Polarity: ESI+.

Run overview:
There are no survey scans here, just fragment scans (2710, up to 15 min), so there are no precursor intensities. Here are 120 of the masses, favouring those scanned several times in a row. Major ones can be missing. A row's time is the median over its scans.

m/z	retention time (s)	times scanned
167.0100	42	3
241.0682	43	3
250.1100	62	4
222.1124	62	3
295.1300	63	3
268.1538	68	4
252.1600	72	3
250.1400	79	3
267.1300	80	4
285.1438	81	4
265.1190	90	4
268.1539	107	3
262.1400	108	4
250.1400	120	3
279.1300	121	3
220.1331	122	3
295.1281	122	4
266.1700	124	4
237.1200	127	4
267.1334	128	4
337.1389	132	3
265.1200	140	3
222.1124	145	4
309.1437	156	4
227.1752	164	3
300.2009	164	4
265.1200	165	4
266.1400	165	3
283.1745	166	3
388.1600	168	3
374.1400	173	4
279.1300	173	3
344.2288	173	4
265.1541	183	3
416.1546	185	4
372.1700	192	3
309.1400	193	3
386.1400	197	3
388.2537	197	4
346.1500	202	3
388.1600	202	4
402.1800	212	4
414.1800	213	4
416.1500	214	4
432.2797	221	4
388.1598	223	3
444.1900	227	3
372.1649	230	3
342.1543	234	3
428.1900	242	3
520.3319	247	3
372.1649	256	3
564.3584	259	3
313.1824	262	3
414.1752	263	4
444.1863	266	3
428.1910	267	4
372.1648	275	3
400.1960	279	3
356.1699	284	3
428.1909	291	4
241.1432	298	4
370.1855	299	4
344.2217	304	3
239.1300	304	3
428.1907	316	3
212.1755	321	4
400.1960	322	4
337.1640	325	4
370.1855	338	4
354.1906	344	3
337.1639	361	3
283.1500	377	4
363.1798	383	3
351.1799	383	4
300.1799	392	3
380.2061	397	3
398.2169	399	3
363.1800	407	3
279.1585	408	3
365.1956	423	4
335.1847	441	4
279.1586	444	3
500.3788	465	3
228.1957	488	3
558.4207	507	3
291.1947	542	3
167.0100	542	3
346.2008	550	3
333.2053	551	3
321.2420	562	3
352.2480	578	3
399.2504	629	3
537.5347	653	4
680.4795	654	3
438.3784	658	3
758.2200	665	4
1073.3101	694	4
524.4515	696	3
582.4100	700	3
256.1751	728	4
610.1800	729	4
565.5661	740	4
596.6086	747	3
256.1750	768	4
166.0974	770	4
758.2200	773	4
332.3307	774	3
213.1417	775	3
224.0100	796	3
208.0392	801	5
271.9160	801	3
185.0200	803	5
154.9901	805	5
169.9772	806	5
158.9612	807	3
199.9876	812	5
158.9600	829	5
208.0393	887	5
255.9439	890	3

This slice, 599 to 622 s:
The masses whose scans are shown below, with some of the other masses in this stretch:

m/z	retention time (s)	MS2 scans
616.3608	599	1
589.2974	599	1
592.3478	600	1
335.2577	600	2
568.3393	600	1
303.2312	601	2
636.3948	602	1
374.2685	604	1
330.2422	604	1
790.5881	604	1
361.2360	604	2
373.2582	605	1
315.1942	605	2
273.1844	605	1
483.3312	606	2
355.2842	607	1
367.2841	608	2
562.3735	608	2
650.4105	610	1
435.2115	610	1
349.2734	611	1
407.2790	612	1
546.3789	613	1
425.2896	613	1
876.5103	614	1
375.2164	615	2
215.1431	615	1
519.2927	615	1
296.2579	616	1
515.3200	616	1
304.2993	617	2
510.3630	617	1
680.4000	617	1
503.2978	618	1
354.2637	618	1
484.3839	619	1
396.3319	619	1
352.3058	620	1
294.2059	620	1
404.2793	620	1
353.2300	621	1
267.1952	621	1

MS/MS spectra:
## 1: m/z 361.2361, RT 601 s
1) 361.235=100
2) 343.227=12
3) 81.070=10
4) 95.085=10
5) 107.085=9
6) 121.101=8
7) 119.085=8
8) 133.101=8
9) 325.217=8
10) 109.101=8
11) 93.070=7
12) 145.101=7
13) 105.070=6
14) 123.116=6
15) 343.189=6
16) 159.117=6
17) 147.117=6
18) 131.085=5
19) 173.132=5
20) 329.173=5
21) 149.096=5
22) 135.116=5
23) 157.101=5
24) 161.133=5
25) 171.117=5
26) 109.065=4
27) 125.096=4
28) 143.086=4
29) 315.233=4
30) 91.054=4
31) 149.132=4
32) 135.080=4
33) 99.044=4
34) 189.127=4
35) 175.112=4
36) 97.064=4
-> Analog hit: a known compound | CC1CCC2(CO)C(C(=O)O)=CCCC2C1(C)CCC(CO)CCO | [M+H-2H2O]+ | delta +42.0106 | +C2H2O. That gives C22H33O4+. Treat the relationship as a lead only.
Assigned peaks:
361.235 C22H33O4+ (precursor)
343.227 C22H31O3+ loss of H2O
325.217 C22H29O2+ loss of 2 H2O
189.127 C13H17O+ loss of C9H16O3
175.112 C12H15O+ loss of C10H18O3
173.132 C13H17+ loss of C9H16O4
171.117 C13H15+ loss of C9H18O4
161.133 C12H17+
157.101 C12H13+
149.132 C11H17+
149.096 C10H13O+
147.117 C11H15+
143.086 C11H11+
135.116 C10H15+
135.080 C9H11O+
131.085 C10H11+
123.116 C9H15+
119.085 C9H11+
109.101 C8H13+
109.065 C7H9O+
107.085 C8H11+
105.070 C8H9+
97.064 C6H9O+
95.085 C7H11+
93.070 C7H9+
91.054 C7H7+
81.070 C6H9+

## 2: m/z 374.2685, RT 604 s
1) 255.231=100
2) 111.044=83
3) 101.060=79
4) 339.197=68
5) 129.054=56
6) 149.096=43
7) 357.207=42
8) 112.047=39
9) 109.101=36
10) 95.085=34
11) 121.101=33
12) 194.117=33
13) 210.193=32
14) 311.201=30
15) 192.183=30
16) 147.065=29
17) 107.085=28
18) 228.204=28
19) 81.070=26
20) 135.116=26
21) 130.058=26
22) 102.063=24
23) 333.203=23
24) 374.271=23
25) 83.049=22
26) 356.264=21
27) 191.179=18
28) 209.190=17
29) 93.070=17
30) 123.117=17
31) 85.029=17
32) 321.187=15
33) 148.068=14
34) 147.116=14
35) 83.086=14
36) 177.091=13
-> Best ion formula, uncertain: C23H36NO3+.
Assigned peaks:
374.271 C23H36NO3+ (precursor)
311.201 C21H27O2+
255.231 C16H31O2+ loss of C7H5NO
209.190 C14H25O+ loss of C9H11NO2
194.117 C11H16NO2+ loss of C12H20O
191.179 C14H23+ loss of C9H13NO3
177.091 C11H13O2+ loss of C12H23NO
149.096 C10H13O+
147.116 C11H15+
135.116 C10H15+
129.054 C6H9O3+
123.117 C9H15+
111.044 C6H7O2+
109.101 C8H13+
107.085 C8H11+
101.060 C5H9O2+
95.085 C7H11+
93.070 C7H9+
85.029 C4H5O2+
83.086 C6H11+
83.049 C5H7O+
81.070 C6H9+

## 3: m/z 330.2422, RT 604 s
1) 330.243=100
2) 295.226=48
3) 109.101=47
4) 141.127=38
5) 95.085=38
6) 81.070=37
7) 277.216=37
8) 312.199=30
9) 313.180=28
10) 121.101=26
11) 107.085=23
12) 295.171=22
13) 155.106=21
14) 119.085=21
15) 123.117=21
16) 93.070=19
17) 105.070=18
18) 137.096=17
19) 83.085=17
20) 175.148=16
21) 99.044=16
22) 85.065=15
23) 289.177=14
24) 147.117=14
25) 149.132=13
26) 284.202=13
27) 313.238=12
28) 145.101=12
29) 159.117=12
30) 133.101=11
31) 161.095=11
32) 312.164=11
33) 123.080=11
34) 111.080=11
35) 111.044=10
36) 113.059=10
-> Best ion formula, uncertain: C21H32NO2+.
Assigned peaks:
330.243 C21H32NO2+ (precursor)
277.216 C18H29O2+ loss of C3H3N
175.148 C13H19+ loss of C8H13NO2
161.095 C11H13O+ loss of C10H19NO
155.106 C9H15O2+ loss of C12H17N
149.132 C11H17+ loss of C10H15NO2
147.117 C11H15+ loss of C10H17NO2
141.127 C9H17O+ loss of C12H15NO
137.096 C9H13O+ loss of C12H19NO
123.117 C9H15+
123.080 C8H11O+
119.085 C9H11+
113.059 C6H9O2+
111.080 C7H11O+
111.044 C6H7O2+
109.101 C8H13+
107.085 C8H11+
105.070 C8H9+
99.044 C5H7O2+
95.085 C7H11+
93.070 C7H9+
85.065 C5H9O+
83.085 C6H11+
81.070 C6H9+

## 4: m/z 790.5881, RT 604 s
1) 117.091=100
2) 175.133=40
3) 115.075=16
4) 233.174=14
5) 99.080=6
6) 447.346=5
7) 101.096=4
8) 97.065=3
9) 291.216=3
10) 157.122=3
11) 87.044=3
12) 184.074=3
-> [M+NH4]+ of C39H80O14, probably CC(O)COC(C)COC(C)COC(C)COC(C)COC(C)COC(C)COC(C)COC(C)COC(C)COC(C)COC(C)COC(C)CO. Likely class: Organooxygen compounds.
Assigned peaks:
233.174 C12H25O4+
175.133 C9H19O3+
117.091 C6H13O2+
115.075 C6H11O2+
101.096 C6H13O+
99.080 C6H11O+
Possible structures for C39H80O14 [M+NH4]+ (probability):
CC(O)COC(C)COC(C)COC(C)COC(C)COC(C)COC(C)COC(C)COC(C)COC(C)COC(C)COC(C)COC(C)CO (76%)
not listed (24%)

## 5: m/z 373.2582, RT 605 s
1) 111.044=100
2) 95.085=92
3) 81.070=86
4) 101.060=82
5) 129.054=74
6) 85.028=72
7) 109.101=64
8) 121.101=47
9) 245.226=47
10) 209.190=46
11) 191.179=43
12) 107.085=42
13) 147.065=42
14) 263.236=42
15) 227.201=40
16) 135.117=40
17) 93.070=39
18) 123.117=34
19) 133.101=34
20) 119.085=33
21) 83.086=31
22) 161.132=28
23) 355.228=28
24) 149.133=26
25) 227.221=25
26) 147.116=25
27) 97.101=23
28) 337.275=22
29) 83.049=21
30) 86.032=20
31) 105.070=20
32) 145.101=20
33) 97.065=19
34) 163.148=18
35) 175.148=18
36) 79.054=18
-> Ion C20H37O6+, likely [M+H]+ of C20H36O6; structure open.
Assigned peaks:
263.236 C18H31O+ loss of C2H6O5
245.226 C18H29+
227.201 C14H27O2+ loss of C6H10O4
209.190 C14H25O+ loss of C6H12O5
191.179 C14H23+ loss of C6H14O6
175.148 C13H19+
163.148 C12H19+
161.132 C12H17+
149.133 C11H17+
147.116 C11H15+
147.065 C6H11O4+
135.117 C10H15+
129.054 C6H9O3+
123.117 C9H15+
119.085 C9H11+
111.044 C6H7O2+
109.101 C8H13+
107.085 C8H11+
105.070 C8H9+
101.060 C5H9O2+
97.101 C7H13+
97.065 C6H9O+
95.085 C7H11+
93.070 C7H9+
85.028 C4H5O2+
83.086 C6H11+
83.049 C5H7O+
81.070 C6H9+
79.054 C6H7+

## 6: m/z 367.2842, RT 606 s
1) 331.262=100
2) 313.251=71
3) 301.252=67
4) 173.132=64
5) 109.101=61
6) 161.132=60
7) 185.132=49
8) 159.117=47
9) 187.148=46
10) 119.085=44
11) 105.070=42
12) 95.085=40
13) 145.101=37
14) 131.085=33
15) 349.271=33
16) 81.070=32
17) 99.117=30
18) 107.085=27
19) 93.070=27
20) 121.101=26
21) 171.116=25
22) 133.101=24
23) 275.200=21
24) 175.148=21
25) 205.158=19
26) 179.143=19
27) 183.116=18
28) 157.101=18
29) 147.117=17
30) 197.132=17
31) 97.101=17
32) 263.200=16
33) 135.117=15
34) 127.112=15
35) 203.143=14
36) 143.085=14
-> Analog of Prostaglandin D1 Alcohol (CCCCCC(O)C=CC1C(=O)CC(O)C1CCCCCCCO); mass difference +26.0157, +C2H2. Likely C22H38O4, observed as [M+H]+. The scaffold is a hypothesis.
Assigned peaks:
331.262 C22H35O2+ loss of 2 H2O
313.251 C22H33O+ loss of 3 H2O
263.200 C17H27O2+ loss of C5H12O2
197.132 C15H17+
187.148 C14H19+
185.132 C14H17+
183.116 C14H15+
175.148 C13H19+ loss of C9H20O4
173.132 C13H17+
171.116 C13H15+
161.132 C12H17+
157.101 C12H13+
147.117 C11H15+
143.085 C11H11+
135.117 C10H15+
131.085 C10H11+
119.085 C9H11+
109.101 C8H13+
107.085 C8H11+
105.070 C8H9+
95.085 C7H11+
93.070 C7H9+
81.070 C6H9+

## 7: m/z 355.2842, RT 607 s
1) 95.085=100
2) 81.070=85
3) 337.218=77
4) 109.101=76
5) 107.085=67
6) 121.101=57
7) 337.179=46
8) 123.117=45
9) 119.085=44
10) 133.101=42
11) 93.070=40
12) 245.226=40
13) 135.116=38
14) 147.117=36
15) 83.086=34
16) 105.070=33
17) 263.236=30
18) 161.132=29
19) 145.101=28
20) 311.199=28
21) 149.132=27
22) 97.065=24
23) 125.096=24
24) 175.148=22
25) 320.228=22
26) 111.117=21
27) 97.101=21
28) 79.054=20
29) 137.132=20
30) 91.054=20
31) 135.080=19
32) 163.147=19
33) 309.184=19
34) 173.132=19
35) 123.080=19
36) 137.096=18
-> Ion C21H39O4+, likely [M+H]+ of C21H38O4; structure open.
Assigned peaks:
263.236 C18H31O+ loss of C3H8O3
245.226 C18H29+
175.148 C13H19+
173.132 C13H17+
163.147 C12H19+ loss of C9H20O4
161.132 C12H17+
149.132 C11H17+
147.117 C11H15+
137.132 C10H17+
137.096 C9H13O+
135.116 C10H15+
135.080 C9H11O+
125.096 C8H13O+
123.117 C9H15+
123.080 C8H11O+
119.085 C9H11+
111.117 C8H15+
109.101 C8H13+
107.085 C8H11+
105.070 C8H9+
97.101 C7H13+
97.065 C6H9O+
95.085 C7H11+
93.070 C7H9+
91.054 C7H7+
83.086 C6H11+
81.070 C6H9+
79.054 C6H7+

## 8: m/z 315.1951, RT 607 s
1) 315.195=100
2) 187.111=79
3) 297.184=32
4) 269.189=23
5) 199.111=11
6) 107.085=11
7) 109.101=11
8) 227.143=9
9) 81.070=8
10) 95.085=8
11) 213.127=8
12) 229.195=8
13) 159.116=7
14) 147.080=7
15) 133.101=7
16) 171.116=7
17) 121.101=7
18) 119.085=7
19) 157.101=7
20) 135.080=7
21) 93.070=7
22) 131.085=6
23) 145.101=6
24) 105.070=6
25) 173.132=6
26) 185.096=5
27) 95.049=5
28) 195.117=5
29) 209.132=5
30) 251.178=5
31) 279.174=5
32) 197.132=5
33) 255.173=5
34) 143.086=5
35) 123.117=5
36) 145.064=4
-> Composition C20H27O3+; not identified further. Likely class: Prenol lipids.
Assigned peaks:
315.195 C20H27O3+ (precursor)
297.184 C20H25O2+ loss of H2O
279.174 C20H23O+ loss of 2 H2O
269.189 C19H25O+ loss of CH2O2
255.173 C18H23O+ loss of C2H4O2
251.178 C19H23+ loss of CH2O2 + H2O
229.195 C17H25+ loss of C3H2O3
227.143 C16H19O+ loss of C4H8O2
213.127 C15H17O+ loss of C5H10O2
209.132 C16H17+ loss of C4H10O3
199.111 C14H15O+ loss of C6H12O2
197.132 C15H17+ loss of C5H10O3
195.117 C15H15+ loss of C5H12O3
187.111 C13H15O+ loss of C7H12O2
185.096 C13H13O+ loss of C7H14O2
173.132 C13H17+ loss of C7H10O3
171.116 C13H15+ loss of C7H12O3
157.101 C12H13+ loss of C8H14O3
147.080 C10H11O+ loss of C10H16O2
145.064 C10H9O+ loss of C10H18O2
143.086 C11H11+ loss of C9H16O3
135.080 C9H11O+ loss of C11H16O2
131.085 C10H11+ loss of C10H16O3
123.117 C9H15+ loss of C11H12O3
119.085 C9H11+ loss of C11H16O3
109.101 C8H13+
107.085 C8H11+
105.070 C8H9+
95.085 C7H11+
95.049 C6H7O+
93.070 C7H9+
81.070 C6H9+

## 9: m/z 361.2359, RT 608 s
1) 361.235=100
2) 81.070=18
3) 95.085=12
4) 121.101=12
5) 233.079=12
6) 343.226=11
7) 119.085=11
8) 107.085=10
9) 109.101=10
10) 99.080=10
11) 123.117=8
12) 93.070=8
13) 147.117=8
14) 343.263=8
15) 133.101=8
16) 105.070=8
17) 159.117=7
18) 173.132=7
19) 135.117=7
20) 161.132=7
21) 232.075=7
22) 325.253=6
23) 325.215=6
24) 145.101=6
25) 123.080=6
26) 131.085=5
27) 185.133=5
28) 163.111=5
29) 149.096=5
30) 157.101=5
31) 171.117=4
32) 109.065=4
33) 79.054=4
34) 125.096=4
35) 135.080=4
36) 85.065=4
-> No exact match. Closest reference: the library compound, CC1CCC2(CO)C(C(=O)O)=CCCC2C1(C)CCC(CO)CCO ([M+H-2H2O]+ 319.2268), shifted by +42.0106 (+C2H2O). That gives C22H33O4+. The formula is firmer than the structure.
Assigned peaks:
361.235 C22H33O4+ (precursor)
343.226 C22H31O3+ loss of H2O
325.215 C22H29O2+ loss of 2 H2O
185.133 C14H17+ loss of C8H16O4
173.132 C13H17+ loss of C9H16O4
171.117 C13H15+ loss of C9H18O4
163.111 C11H15O+ loss of C11H18O3
161.132 C12H17+
157.101 C12H13+
149.096 C10H13O+
147.117 C11H15+
135.117 C10H15+
135.080 C9H11O+
131.085 C10H11+
123.117 C9H15+
123.080 C8H11O+
119.085 C9H11+
109.101 C8H13+
109.065 C7H9O+
107.085 C8H11+
105.070 C8H9+
95.085 C7H11+
93.070 C7H9+
85.065 C5H9O+
81.070 C6H9+
79.054 C6H7+

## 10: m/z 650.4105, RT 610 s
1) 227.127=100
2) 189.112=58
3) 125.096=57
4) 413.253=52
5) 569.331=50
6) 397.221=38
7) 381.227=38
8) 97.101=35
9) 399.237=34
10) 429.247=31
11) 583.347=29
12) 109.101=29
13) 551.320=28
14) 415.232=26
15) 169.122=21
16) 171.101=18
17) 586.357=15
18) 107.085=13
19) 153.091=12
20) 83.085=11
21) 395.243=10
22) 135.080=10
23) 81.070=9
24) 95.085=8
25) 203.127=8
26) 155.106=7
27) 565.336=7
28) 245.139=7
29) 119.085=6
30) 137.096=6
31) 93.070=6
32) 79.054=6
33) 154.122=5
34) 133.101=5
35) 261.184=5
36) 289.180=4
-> Ion C32H60NO12+, likely [M+NH4]+ of C32H56O12; structure open. Likely class: Glycerolipids.
Assigned peaks:
586.357 C30H52NO10+
583.347 C31H51O10+
569.331 C30H49O10+
565.336 C31H49O9+
551.320 C30H47O9+
429.247 C22H37O8+
415.232 C21H35O8+
413.253 C22H37O7+
399.237 C21H35O7+
289.180 C18H25O3+
261.184 C17H25O2+
245.139 C12H21O5+
227.127 C12H19O4+
203.127 C10H19O4+
189.112 C9H17O4+
171.101 C9H15O3+
169.122 C10H17O2+
155.106 C9H15O2+
154.122 C9H16NO+
153.091 C9H13O2+
137.096 C9H13O+
135.080 C9H11O+
125.096 C8H13O+
119.085 C9H11+
109.101 C8H13+
107.085 C8H11+
97.101 C7H13+
95.085 C7H11+
93.070 C7H9+
83.085 C6H11+
81.070 C6H9+
79.054 C6H7+

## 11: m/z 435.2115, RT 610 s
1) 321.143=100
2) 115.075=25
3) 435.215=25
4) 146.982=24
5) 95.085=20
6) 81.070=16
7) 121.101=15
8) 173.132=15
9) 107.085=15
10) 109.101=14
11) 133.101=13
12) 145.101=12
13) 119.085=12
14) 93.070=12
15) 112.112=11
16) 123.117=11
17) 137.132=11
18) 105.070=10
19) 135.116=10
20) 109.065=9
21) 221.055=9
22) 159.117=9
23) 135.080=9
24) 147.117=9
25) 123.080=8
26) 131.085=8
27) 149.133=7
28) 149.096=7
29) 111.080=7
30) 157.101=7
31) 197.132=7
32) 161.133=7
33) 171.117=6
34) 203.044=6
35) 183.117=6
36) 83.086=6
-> Ranked ion formulas (unconfirmed): C22H31N2O7+ 0.57. The first would be C22H30N2O7 as [M+H]+. Under C22H31N2O7+: fragment formulas: 321.143 C16H21N2O5+, 221.055 C10H9N2O4+, 203.044 C10H7N2O3+, 197.132 C15H17+, 183.117 C14H15+, 173.132 C13H17+, 171.117 C13H15+, 161.133 C12H17+, 157.101 C12H13+, 149.133 C11H17+, 149.096 C10H13O+, 147.117 C11H15+, 137.132 C10H17+, 135.116 C10H15+, 135.080 C9H11O+, 131.085 C10H11+, 123.117 C9H15+, 123.080 C8H11O+, 119.085 C9H11+, 115.075 C6H11O2+, 112.112 C7H14N+, 111.080 C7H11O+, 109.101 C8H13+, 109.065 C7H9O+, 107.085 C8H11+, 105.070 C8H9+, 95.085 C7H11+, 93.070 C7H9+, 83.086 C6H11+, 81.070 C6H9+.

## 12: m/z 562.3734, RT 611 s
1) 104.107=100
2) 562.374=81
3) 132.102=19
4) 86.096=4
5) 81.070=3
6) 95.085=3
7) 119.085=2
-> Best ion formula, uncertain: C32H52NO7+.
Assigned peaks:
562.374 C32H52NO7+ (precursor)
132.102 C6H14NO2+
104.107 C5H14NO+

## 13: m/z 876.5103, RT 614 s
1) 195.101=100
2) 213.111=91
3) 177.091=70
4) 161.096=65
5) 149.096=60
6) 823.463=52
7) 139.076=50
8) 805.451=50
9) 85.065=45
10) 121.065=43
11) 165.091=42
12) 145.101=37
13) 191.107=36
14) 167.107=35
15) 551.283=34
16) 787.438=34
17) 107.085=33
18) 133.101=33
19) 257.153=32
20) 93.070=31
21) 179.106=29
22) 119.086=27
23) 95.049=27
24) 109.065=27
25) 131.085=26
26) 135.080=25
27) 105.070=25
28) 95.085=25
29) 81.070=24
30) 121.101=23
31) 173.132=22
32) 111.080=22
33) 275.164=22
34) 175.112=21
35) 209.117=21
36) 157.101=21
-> Tentatively CC1=CC(C)CC2(C)CCC(O2)C23CCC(C)(CC(O2)C2OC(C)(CC2=O)C2OC4(CCCC(O4)C(C)C(=O)OC4CC(C5(O)OCCC(C)C5O)OC4C=C1)CCC2O)O3 or a related isomer (C47H70O14, [M+NH4]+).
Assigned peaks:
823.463 C47H67O12+ loss of 2 H2O + NH3
805.451 C47H65O11+
787.438 C47H63O10+
551.283 C29H43O10+
275.164 C17H23O3+
257.153 C17H21O2+
213.111 C11H17O4+
209.117 C12H17O3+
195.101 C11H15O3+
191.107 C12H15O2+
179.106 C11H15O2+
177.091 C11H13O2+
175.112 C12H15O+
173.132 C13H17+
167.107 C10H15O2+
165.091 C10H13O2+
161.096 C11H13O+
157.101 C12H13+
149.096 C10H13O+
139.076 C8H11O2+
135.080 C9H11O+
131.085 C10H11+
121.065 C8H9O+
119.086 C9H11+
111.080 C7H11O+
109.065 C7H9O+
107.085 C8H11+
105.070 C8H9+
95.085 C7H11+
95.049 C6H7O+
93.070 C7H9+
85.065 C5H9O+
81.070 C6H9+

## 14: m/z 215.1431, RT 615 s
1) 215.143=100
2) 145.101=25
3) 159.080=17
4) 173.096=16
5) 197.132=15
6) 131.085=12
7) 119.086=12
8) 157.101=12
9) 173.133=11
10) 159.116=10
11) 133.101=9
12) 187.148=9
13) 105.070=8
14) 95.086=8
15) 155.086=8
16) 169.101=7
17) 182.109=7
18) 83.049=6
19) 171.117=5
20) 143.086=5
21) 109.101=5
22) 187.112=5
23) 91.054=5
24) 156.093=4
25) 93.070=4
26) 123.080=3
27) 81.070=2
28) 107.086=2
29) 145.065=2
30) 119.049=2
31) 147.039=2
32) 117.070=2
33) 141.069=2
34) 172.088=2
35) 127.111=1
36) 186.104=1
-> Composition C15H19O+; not identified further. Likely class: Prenol lipids.
Assigned peaks:
215.143 C15H19O+ (precursor)
197.132 C15H17+ loss of H2O
187.148 C14H19+ loss of CO
187.112 C13H15O+ loss of C2H4
182.109 C14H14+•
173.133 C13H17+ loss of C2H2O
173.096 C12H13O+ loss of C3H6
171.117 C13H15+ loss of C2H4O
169.101 C13H13+ loss of C2H6O
159.080 C11H11O+ loss of C4H8
157.101 C12H13+ loss of C3H6O
156.093 C12H12+•
155.086 C12H11+ loss of C3H8O
145.065 C10H9O+ loss of C5H10
143.086 C11H11+ loss of C4H8O
141.069 C11H9+ loss of C4H10O
131.085 C10H11+ loss of C5H8O
127.111 C8H15O+ loss of C7H4
123.080 C8H11O+ loss of C7H8
119.086 C9H11+ loss of C6H8O
119.049 C8H7O+ loss of C7H12
117.070 C9H9+ loss of C6H10O
109.101 C8H13+ loss of C7H6O
107.086 C8H11+ loss of C7H8O
105.070 C8H9+ loss of C7H10O
95.086 C7H11+ loss of C8H8O
93.070 C7H9+ loss of C8H10O
91.054 C7H7+ loss of C8H12O
83.049 C5H7O+ loss of C10H12
81.070 C6H9+ loss of C9H10O

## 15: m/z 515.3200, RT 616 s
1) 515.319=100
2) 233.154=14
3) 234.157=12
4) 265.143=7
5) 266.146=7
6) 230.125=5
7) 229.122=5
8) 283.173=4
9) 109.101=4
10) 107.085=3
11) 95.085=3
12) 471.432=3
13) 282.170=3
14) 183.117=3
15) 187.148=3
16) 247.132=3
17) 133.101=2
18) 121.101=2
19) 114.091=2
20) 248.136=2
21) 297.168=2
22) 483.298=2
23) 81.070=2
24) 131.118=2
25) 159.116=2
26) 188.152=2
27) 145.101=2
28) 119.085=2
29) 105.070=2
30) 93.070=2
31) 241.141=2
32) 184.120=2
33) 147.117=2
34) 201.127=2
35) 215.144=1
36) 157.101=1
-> Best ion formula, uncertain: C27H47O9+. Another ion of the same compound would help confirm this.
Assigned peaks:
515.319 C27H47O9+ (precursor)
265.143 C15H21O4+
247.132 C15H19O3+
233.154 C15H21O2+
229.122 C15H17O2+
215.144 C15H19O+
201.127 C14H17O+
187.148 C14H19+
183.117 C14H15+
157.101 C12H13+
147.117 C11H15+
119.085 C9H11+
109.101 C8H13+
107.085 C8H11+
105.070 C8H9+
95.085 C7H11+
93.070 C7H9+
81.070 C6H9+

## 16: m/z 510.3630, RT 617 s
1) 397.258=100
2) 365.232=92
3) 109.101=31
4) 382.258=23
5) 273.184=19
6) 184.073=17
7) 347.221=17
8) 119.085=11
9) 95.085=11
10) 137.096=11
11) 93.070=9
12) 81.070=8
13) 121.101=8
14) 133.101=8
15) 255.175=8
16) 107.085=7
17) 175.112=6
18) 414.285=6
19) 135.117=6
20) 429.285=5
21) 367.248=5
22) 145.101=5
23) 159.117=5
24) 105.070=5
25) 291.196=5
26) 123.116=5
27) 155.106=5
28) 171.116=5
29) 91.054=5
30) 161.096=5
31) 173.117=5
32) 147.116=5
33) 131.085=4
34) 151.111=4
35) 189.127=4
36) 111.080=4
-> Fragments with one fitting formula: 137.096 C9H13O+, 135.117 C10H15+, 119.085 C9H11+, 109.101 C8H13+, 107.085 C8H11+, 105.070 C8H9+, 95.085 C7H11+, 93.070 C7H9+, 81.070 C6H9+. Ranked ion formulas (unconfirmed): C25H52NO9+ 0.24.

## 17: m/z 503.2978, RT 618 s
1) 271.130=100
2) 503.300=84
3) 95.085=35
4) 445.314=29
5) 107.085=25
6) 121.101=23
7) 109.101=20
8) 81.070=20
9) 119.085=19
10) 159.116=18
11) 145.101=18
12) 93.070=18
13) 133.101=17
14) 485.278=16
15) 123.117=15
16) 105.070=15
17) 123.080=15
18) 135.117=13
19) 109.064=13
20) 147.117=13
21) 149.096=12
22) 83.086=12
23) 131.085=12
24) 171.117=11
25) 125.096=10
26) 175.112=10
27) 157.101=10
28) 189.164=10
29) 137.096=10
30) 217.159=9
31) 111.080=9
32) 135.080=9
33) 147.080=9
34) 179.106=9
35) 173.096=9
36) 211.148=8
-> Ion C27H44NaO7+, likely [M+Na]+ of C27H44O7; structure open.
Assigned peaks:
503.300 C27H44NaO7+ (precursor)
271.130 C15H20NaO3+
217.159 C15H21O+
211.148 C16H19+
189.164 C14H21+
179.106 C11H15O2+
175.112 C12H15O+
173.096 C12H13O+
171.117 C13H15+
157.101 C12H13+
149.096 C10H13O+
147.117 C11H15+
147.080 C10H11O+
137.096 C9H13O+
135.117 C10H15+
135.080 C9H11O+
131.085 C10H11+
125.096 C8H13O+
123.117 C9H15+
123.080 C8H11O+
119.085 C9H11+
111.080 C7H11O+
109.101 C8H13+
109.064 C7H9O+
107.085 C8H11+
105.070 C8H9+
95.085 C7H11+
93.070 C7H9+
83.086 C6H11+
81.070 C6H9+

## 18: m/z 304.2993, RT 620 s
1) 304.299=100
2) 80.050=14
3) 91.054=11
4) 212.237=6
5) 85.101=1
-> Composition C21H38N+; not identified further.
Assigned peaks:
304.299 C21H38N+ (precursor)
212.237 C14H30N+ loss of C7H8
91.054 C7H7+
85.101 C6H13+
80.050 C5H6N+

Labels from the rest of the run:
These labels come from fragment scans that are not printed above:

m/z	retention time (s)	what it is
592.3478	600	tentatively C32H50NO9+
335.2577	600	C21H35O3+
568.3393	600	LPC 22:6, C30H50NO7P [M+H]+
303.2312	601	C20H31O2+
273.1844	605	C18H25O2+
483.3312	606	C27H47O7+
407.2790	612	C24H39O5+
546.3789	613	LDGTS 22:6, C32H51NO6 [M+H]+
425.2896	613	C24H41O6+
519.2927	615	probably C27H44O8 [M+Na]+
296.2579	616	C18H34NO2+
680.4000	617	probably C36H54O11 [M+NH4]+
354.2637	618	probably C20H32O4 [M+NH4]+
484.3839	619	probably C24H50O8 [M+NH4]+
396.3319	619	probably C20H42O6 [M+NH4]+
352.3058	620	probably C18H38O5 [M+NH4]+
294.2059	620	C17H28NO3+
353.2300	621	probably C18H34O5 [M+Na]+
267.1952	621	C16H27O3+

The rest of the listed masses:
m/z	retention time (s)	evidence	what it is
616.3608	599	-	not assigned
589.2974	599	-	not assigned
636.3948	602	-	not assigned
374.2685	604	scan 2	tentatively C23H36NO3+
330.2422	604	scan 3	tentatively C21H32NO2+
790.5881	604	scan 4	likely CC(O)COC(C)COC(C)COC(C)COC(C)COC(C)COC(C)COC(C)COC(C)COC(C)COC(C)COC(C)COC(C)CO, C39H80O14 [M+NH4]+, usually a lab contaminant
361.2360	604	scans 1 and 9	C22H33O4+
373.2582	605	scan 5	probably C20H36O6 [M+H]+
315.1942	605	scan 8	C20H27O3+
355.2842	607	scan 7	probably C21H38O4 [M+H]+
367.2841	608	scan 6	probably C22H38O4 [M+H]+
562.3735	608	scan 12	tentatively C32H52NO7+
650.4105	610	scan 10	probably C32H56O12 [M+NH4]+
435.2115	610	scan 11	not assigned
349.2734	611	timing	probably [M+H-H2O]+ of the molecule that gives 367.2841 (C22H38O4)
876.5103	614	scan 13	tentatively CC1=CC(C)CC2(C)CCC(O2)C23CCC(C)(CC(O2)C2OC(C)(CC2=O)C2OC4(CCCC(O4)C(C)C(=O)OC4CC(C5(O)OCCC(C)C5O)OC4C=C1)CCC2O)O3 or an isomer, C47H70O14 [M+NH4]+
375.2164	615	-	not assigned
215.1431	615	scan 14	C15H19O+
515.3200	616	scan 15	tentatively C27H47O9+
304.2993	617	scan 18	C21H38N+
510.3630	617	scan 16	not assigned
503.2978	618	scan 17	probably C27H44O7 [M+Na]+
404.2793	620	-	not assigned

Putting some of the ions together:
- At 608 s, 2 masses probably come from one molecule, C22H38O4: 367.2841 [M+H]+ and 349.2734 [M+H-H2O]+.